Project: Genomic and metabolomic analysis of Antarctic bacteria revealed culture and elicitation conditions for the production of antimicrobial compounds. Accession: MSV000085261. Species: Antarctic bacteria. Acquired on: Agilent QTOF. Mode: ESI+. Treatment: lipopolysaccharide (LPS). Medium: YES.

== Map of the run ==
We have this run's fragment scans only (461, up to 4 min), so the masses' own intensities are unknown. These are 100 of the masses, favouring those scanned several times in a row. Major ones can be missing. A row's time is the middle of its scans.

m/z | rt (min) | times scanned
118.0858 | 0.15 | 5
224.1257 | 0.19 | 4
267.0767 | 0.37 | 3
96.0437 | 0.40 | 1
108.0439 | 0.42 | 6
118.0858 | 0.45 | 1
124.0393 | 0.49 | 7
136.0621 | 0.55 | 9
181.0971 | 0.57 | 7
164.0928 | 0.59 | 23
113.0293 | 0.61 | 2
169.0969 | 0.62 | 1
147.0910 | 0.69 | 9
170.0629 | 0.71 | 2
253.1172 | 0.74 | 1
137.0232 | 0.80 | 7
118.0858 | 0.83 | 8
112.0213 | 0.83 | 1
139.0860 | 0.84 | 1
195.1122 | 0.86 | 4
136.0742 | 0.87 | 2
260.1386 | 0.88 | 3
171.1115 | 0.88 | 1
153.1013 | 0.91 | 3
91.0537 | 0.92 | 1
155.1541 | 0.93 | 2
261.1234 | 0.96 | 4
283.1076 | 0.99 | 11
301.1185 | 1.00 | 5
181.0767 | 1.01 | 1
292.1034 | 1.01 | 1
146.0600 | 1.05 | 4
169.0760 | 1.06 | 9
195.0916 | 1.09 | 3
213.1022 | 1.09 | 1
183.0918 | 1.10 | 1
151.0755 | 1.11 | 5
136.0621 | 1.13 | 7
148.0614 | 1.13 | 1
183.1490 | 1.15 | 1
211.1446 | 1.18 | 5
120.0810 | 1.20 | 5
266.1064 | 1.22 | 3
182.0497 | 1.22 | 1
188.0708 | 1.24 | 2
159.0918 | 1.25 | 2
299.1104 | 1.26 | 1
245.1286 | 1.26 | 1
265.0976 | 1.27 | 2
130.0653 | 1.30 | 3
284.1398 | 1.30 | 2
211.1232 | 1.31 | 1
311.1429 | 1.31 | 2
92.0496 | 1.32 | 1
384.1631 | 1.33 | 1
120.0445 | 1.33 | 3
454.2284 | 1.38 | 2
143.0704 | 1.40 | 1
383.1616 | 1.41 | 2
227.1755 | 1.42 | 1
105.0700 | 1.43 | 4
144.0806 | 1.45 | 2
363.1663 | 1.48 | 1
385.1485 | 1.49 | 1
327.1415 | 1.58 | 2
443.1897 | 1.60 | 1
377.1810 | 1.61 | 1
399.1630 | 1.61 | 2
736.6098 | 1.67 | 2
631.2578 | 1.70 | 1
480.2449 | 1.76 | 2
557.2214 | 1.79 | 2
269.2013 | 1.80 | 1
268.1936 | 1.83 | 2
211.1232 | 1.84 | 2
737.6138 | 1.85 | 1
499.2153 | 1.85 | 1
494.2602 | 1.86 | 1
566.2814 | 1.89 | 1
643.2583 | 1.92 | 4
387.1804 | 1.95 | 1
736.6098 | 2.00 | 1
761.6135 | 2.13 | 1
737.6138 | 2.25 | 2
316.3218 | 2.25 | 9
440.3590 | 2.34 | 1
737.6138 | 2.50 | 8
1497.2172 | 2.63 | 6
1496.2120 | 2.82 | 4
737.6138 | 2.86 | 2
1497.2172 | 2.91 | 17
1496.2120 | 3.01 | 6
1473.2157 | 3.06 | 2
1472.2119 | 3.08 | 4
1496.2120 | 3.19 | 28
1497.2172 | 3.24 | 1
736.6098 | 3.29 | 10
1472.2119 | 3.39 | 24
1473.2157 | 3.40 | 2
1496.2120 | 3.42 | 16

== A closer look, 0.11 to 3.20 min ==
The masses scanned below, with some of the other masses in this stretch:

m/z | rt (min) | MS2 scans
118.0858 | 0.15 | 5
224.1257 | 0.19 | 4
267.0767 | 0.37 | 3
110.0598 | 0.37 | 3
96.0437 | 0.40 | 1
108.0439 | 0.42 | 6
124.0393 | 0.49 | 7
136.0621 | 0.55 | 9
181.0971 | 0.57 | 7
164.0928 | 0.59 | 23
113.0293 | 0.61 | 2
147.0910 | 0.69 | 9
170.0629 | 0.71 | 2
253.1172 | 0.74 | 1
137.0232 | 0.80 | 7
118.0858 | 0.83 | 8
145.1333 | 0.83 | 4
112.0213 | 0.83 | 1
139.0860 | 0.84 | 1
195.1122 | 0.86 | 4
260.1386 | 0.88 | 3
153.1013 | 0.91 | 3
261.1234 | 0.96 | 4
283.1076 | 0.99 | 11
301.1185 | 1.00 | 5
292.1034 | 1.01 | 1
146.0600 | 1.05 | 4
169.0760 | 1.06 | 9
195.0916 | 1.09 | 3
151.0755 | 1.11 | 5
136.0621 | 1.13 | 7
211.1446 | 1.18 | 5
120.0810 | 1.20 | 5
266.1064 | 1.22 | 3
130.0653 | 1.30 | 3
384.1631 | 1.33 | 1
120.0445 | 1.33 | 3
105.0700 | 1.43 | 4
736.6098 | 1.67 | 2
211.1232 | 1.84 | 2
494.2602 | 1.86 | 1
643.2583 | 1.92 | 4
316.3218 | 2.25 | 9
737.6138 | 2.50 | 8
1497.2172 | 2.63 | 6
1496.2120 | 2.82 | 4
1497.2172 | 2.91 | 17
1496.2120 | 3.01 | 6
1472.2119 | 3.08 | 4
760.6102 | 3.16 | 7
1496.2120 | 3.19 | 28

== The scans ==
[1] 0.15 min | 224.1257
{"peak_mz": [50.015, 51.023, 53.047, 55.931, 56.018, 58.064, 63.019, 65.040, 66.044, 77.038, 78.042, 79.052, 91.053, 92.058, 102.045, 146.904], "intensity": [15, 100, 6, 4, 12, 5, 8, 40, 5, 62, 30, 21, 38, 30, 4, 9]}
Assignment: Composition C12H18NO3+; not identified further. A better scan would help confirm this.
Peak assignments: m/z 51.023 C4H3+; m/z 58.064 C3H8N+; m/z 65.040 C5H5+; m/z 77.038 C6H5+; m/z 91.053 C7H7+

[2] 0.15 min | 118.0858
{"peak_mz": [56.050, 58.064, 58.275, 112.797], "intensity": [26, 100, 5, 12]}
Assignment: Composition C5H12NO2+; not identified further.
Peak assignments: m/z 56.050 C3H6N+ loss of C2H6O2; m/z 58.064 C3H8N+ loss of C2H4O2

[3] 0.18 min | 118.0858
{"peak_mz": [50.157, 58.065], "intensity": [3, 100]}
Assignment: Composition C5H12NO2+; not identified further. A better scan would help confirm this.
Peak assignments: m/z 58.065 C3H8N+ loss of C2H4O2

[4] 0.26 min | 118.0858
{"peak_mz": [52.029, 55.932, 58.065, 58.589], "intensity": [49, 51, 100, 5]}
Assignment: Composition C5H12NO2+; not identified further.
Peak assignments: m/z 58.065 C3H8N+ loss of C2H4O2

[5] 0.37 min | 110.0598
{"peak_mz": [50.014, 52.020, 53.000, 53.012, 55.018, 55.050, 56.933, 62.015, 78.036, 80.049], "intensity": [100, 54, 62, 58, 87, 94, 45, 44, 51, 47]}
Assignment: [M+H]+ of C6H7NO; best candidate, uncertain: 3-pyridinemethanol, OCc1cccnc1. Some main peaks are unassigned, so the spectrum may be mixed.

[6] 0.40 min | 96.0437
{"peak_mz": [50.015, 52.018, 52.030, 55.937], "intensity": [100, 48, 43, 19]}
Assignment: C5H6NO+; most likely C5H5NO as [M+H]+. No structure assigned.
Chance of each structure for C5H5NO [M+H]+: 0.43 2-Pyridone, O=c1cccc[nH]1; 0.17 pyran-4-imine, N=c1ccocc1; 0.07 3-hydroxypyridine, Oc1cccnc1; 0.07 4-Pyridinol, O=c1cc[nH]cc1; 0.26 none of these
Peak assignments: m/z 52.018 C3H2N+ loss of C2H4O

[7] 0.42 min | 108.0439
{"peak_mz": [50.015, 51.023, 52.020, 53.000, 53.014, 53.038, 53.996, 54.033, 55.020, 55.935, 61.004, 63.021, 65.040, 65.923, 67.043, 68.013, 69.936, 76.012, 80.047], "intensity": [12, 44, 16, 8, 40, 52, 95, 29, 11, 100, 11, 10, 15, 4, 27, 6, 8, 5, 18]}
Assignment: C6H6NO+; most likely C6H5NO as [M+H]+. No structure assigned. A better scan would help confirm this.
Peak assignments: m/z 51.023 C4H3+ loss of C2H3NO; m/z 53.038 C4H5+ loss of C2HNO; m/z 53.996 C2NO+ loss of C4H6; m/z 54.033 C3H4N+ loss of C3H2O; m/z 63.021 C5H3+ loss of CH3NO; m/z 65.040 C5H5+ loss of HNCO; m/z 68.013 C3H2NO+ loss of C3H4

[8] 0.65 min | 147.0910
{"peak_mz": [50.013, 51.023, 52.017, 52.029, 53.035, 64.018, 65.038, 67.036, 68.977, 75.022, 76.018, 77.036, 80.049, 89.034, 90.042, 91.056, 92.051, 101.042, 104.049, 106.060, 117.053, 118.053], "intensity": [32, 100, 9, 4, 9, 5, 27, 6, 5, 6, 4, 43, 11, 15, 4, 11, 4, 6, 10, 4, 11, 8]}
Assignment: Likely Dimethylbenzimidazole, Cc1cc2nc[nH]c2cc1C (C9H10N2, [M+H]+).
Chance of each structure for C9H10N2 [M+H]+: 0.70 Dimethylbenzimidazole, Cc1cc2nc[nH]c2cc1C; 0.30 none of these
Peak assignments: m/z 51.023 C4H3+ loss of C5H8N2; m/z 64.018 C4H2N+ loss of C5H9N; m/z 65.038 C5H5+ loss of C4H6N2; m/z 80.049 C5H6N+ loss of C4H5N; m/z 104.049 C7H6N+ loss of C2H5N

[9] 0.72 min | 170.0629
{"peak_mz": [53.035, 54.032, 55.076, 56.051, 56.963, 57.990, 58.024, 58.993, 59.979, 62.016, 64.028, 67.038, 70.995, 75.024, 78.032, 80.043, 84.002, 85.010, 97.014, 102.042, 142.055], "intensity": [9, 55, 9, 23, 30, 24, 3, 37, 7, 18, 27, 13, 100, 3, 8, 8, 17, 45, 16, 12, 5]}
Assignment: Tentative composition C8H12NOS+.
Chance of each structure for C8H11NOS [M+H]+: 0.12 3-(2-methylfuran-3-yl)sulfanylazetidine, Cc1occc1SC1CNC1; 0.06 3,3-dimethyl-2,4-dihydrothieno[3,4-b][1,4]oxazine, CC1(C)COc2cscc2N1; 0.03 3-(3-methylthiophen-2-yl)oxyazetidine, Cc1ccsc1OC1CNC1; 0.03 N-(5-ethylthiophen-3-yl)oxyethanimine, CC=NOc1csc(CC)c1; 0.76 none of these
Peak assignments: m/z 54.032 C3H4N+; m/z 56.051 C3H6N+; m/z 70.995 C3H3S+ loss of C5H9NO; m/z 85.010 C4H5S+ loss of C4H7NO

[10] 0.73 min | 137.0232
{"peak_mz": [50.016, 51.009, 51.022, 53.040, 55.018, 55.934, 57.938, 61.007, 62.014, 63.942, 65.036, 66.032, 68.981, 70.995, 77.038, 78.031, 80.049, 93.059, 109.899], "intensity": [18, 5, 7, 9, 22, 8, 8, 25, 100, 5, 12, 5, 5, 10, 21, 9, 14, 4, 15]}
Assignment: C7H5O3+; most likely C7H4O3 as [M+H]+. No structure assigned.
Chance of each structure for C7H4O3 [M+H]+: 0.22 2,5-dihydroxybicyclo[4.1.0]hepta-1,3,5-trien-7-one, O=c1c2c(O)ccc(O)c12; 0.09 2,3-dihydroxybicyclo[4.1.0]hepta-1(6),2,4-trien-7-one, O=c1c2ccc(O)c(O)c12; 0.09 5,6-dioxocyclohexa-1,3-diene-1-carbaldehyde, O=CC1=CC=CC(=O)C1=O; 0.06 O=Cc1ccc(O)c2c1O2; 0.54 none of these
Peak assignments: m/z 51.022 C4H3+ loss of C3H2O3; m/z 53.040 C4H5+ loss of C3O3; m/z 55.018 C3H3O+ loss of C4H2O2

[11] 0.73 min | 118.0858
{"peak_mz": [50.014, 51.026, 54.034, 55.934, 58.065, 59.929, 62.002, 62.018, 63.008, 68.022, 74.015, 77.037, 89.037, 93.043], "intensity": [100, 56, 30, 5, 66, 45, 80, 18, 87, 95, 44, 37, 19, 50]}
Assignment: Tentative composition C5H12NO2+. Some main peaks are unassigned, so the spectrum may be mixed.

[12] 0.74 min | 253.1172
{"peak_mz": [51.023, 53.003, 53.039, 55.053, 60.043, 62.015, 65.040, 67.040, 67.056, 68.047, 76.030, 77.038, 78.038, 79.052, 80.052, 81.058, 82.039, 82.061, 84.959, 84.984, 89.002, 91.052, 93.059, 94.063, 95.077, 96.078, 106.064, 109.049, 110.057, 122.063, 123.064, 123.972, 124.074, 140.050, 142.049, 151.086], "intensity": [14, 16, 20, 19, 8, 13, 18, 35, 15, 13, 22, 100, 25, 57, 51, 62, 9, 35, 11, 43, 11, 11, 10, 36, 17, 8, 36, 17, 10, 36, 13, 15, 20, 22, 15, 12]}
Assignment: Tentative composition C12H17N2O4+.
Peak assignments: m/z 51.023 C4H3+; m/z 53.003 C3HO+; m/z 53.039 C4H5+; m/z 55.053 C4H7+; m/z 60.043 C2H6NO+; m/z 77.038 C6H5+; m/z 91.052 C7H7+; m/z 94.063 C6H8N+; m/z 106.064 C7H8N+; m/z 109.049 C3H9O4+; m/z 124.074 C7H10NO+; m/z 140.050 C10H6N+; m/z 142.049 C6H8NO3+; m/z 151.086 C8H11N2O+

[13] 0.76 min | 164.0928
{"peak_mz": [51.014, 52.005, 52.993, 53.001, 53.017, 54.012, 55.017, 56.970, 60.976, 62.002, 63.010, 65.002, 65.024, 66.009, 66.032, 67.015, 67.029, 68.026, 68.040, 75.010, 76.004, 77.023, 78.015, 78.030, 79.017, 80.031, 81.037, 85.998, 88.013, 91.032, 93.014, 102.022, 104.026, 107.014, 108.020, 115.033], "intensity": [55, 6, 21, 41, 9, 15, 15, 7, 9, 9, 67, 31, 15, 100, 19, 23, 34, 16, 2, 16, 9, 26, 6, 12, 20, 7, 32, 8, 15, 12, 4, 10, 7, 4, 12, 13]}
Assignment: Tentative composition C7H10N5+. A better scan would help confirm this.
Peak assignments: m/z 62.002 C4N+; m/z 67.029 C3H3N2+ loss of C4H7N3

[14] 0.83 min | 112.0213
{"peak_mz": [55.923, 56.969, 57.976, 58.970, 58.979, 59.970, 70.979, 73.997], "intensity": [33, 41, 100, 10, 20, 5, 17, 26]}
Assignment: Likely inorganic or metal-containing ion. A better scan would help confirm this.

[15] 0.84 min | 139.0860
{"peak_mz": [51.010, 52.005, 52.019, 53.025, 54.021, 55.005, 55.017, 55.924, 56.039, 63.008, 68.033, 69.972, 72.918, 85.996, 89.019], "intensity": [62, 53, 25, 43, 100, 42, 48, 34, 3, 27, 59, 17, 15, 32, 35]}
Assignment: Tentative composition C7H11N2O+.
Peak assignments: m/z 52.019 C3H2N+ loss of C4H9NO; m/z 55.017 C3H3O+ loss of C4H8N2

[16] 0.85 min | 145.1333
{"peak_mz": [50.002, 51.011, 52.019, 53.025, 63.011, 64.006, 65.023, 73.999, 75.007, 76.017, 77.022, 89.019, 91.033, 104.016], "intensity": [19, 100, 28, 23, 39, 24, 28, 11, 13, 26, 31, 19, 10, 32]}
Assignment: Tentative composition C7H17N2O+.

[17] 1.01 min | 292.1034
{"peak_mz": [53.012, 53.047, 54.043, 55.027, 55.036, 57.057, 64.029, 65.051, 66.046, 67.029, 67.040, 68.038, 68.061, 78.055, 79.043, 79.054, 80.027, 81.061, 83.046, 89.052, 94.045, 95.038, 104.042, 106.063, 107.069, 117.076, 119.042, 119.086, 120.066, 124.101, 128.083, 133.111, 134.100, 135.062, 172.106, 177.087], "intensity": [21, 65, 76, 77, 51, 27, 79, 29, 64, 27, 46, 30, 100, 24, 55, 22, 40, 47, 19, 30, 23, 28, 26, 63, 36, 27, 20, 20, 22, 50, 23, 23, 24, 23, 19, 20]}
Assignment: Small ions: 107.069 C4H11O3+, 79.054 C6H7+, 78.055 C2H8NO2+, 67.029 C3H3N2+, 55.027 C2H3N2+, 53.012 C2HN2+. Formula: undetermined. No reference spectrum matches.

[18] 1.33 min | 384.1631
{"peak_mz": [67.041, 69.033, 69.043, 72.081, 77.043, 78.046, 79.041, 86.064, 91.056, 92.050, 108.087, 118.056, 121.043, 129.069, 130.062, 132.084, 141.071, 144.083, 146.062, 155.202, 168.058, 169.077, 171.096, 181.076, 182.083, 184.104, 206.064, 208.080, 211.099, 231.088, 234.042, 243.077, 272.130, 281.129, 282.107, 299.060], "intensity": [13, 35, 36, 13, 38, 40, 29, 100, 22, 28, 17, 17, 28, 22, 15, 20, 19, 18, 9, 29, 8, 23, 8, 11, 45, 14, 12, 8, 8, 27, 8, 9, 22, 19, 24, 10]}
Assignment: Small ions: 72.081 C4H10N+, 69.043 C3H5N2+. Formula: undetermined. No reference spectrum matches.

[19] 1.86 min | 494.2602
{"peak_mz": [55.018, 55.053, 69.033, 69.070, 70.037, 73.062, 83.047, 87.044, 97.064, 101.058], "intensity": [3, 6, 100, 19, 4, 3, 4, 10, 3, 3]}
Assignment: Small ions: 87.044 C4H7O2+, 69.070 C5H9+, 55.053 C4H7+. Formula: undetermined. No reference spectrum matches.

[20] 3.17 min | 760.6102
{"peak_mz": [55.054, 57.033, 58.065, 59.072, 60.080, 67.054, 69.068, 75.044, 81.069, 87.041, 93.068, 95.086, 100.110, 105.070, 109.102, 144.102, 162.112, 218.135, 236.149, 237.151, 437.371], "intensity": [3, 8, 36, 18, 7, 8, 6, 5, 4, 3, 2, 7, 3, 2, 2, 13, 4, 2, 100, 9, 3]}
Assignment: Small ions: 95.086 C7H11+, 60.080 C3H10N+, 58.065 C3H8N+, 57.033 C3H5O+. Formula: undetermined. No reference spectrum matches.

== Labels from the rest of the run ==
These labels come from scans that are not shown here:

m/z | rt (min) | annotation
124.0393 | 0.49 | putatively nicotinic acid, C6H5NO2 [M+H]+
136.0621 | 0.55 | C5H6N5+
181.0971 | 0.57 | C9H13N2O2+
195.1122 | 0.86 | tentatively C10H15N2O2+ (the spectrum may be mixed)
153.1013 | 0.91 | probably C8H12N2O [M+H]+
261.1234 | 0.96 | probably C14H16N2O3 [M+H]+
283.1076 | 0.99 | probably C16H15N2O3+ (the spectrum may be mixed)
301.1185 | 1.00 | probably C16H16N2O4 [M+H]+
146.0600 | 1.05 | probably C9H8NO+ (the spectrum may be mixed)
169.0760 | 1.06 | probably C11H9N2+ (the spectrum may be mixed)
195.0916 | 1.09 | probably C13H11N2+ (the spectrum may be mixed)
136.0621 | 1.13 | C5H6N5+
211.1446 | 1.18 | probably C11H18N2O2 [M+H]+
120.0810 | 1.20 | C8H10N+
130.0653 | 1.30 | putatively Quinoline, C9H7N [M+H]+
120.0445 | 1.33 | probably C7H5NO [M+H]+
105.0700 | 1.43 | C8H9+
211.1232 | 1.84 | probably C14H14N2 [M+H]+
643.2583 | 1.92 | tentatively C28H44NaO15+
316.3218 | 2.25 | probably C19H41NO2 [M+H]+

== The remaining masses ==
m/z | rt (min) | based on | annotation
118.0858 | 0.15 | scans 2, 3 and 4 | C5H12NO2+
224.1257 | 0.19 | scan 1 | probably C12H18NO3+
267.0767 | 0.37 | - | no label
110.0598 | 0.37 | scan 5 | tentatively 3-pyridinemethanol, C6H7NO [M+H]+ (the spectrum may be mixed)
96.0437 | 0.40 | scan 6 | probably C5H5NO [M+H]+
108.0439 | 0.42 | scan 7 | probably C6H5NO [M+H]+
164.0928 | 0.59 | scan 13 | tentatively C7H10N5+
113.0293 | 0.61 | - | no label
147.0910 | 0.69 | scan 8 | likely Dimethylbenzimidazole, C9H10N2 [M+H]+
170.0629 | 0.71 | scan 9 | tentatively C8H12NOS+
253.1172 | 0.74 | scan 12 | tentatively C12H17N2O4+
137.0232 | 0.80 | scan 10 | probably C7H4O3 [M+H]+
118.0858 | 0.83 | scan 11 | tentatively C5H12NO2+ (the spectrum may be mixed)
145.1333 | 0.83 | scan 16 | tentatively C7H17N2O+
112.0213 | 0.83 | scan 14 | probably an inorganic or metal-containing ion
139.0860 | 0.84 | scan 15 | tentatively C7H11N2O+
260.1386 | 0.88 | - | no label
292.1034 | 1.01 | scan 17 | no label
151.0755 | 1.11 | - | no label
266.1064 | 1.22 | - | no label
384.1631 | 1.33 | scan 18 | no label
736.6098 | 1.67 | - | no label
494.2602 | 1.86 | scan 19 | no label
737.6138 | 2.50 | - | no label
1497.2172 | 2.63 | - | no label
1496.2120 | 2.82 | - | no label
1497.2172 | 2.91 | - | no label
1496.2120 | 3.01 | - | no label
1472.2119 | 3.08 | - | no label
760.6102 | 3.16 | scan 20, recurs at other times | no label (perhaps background, or a peak's tail)
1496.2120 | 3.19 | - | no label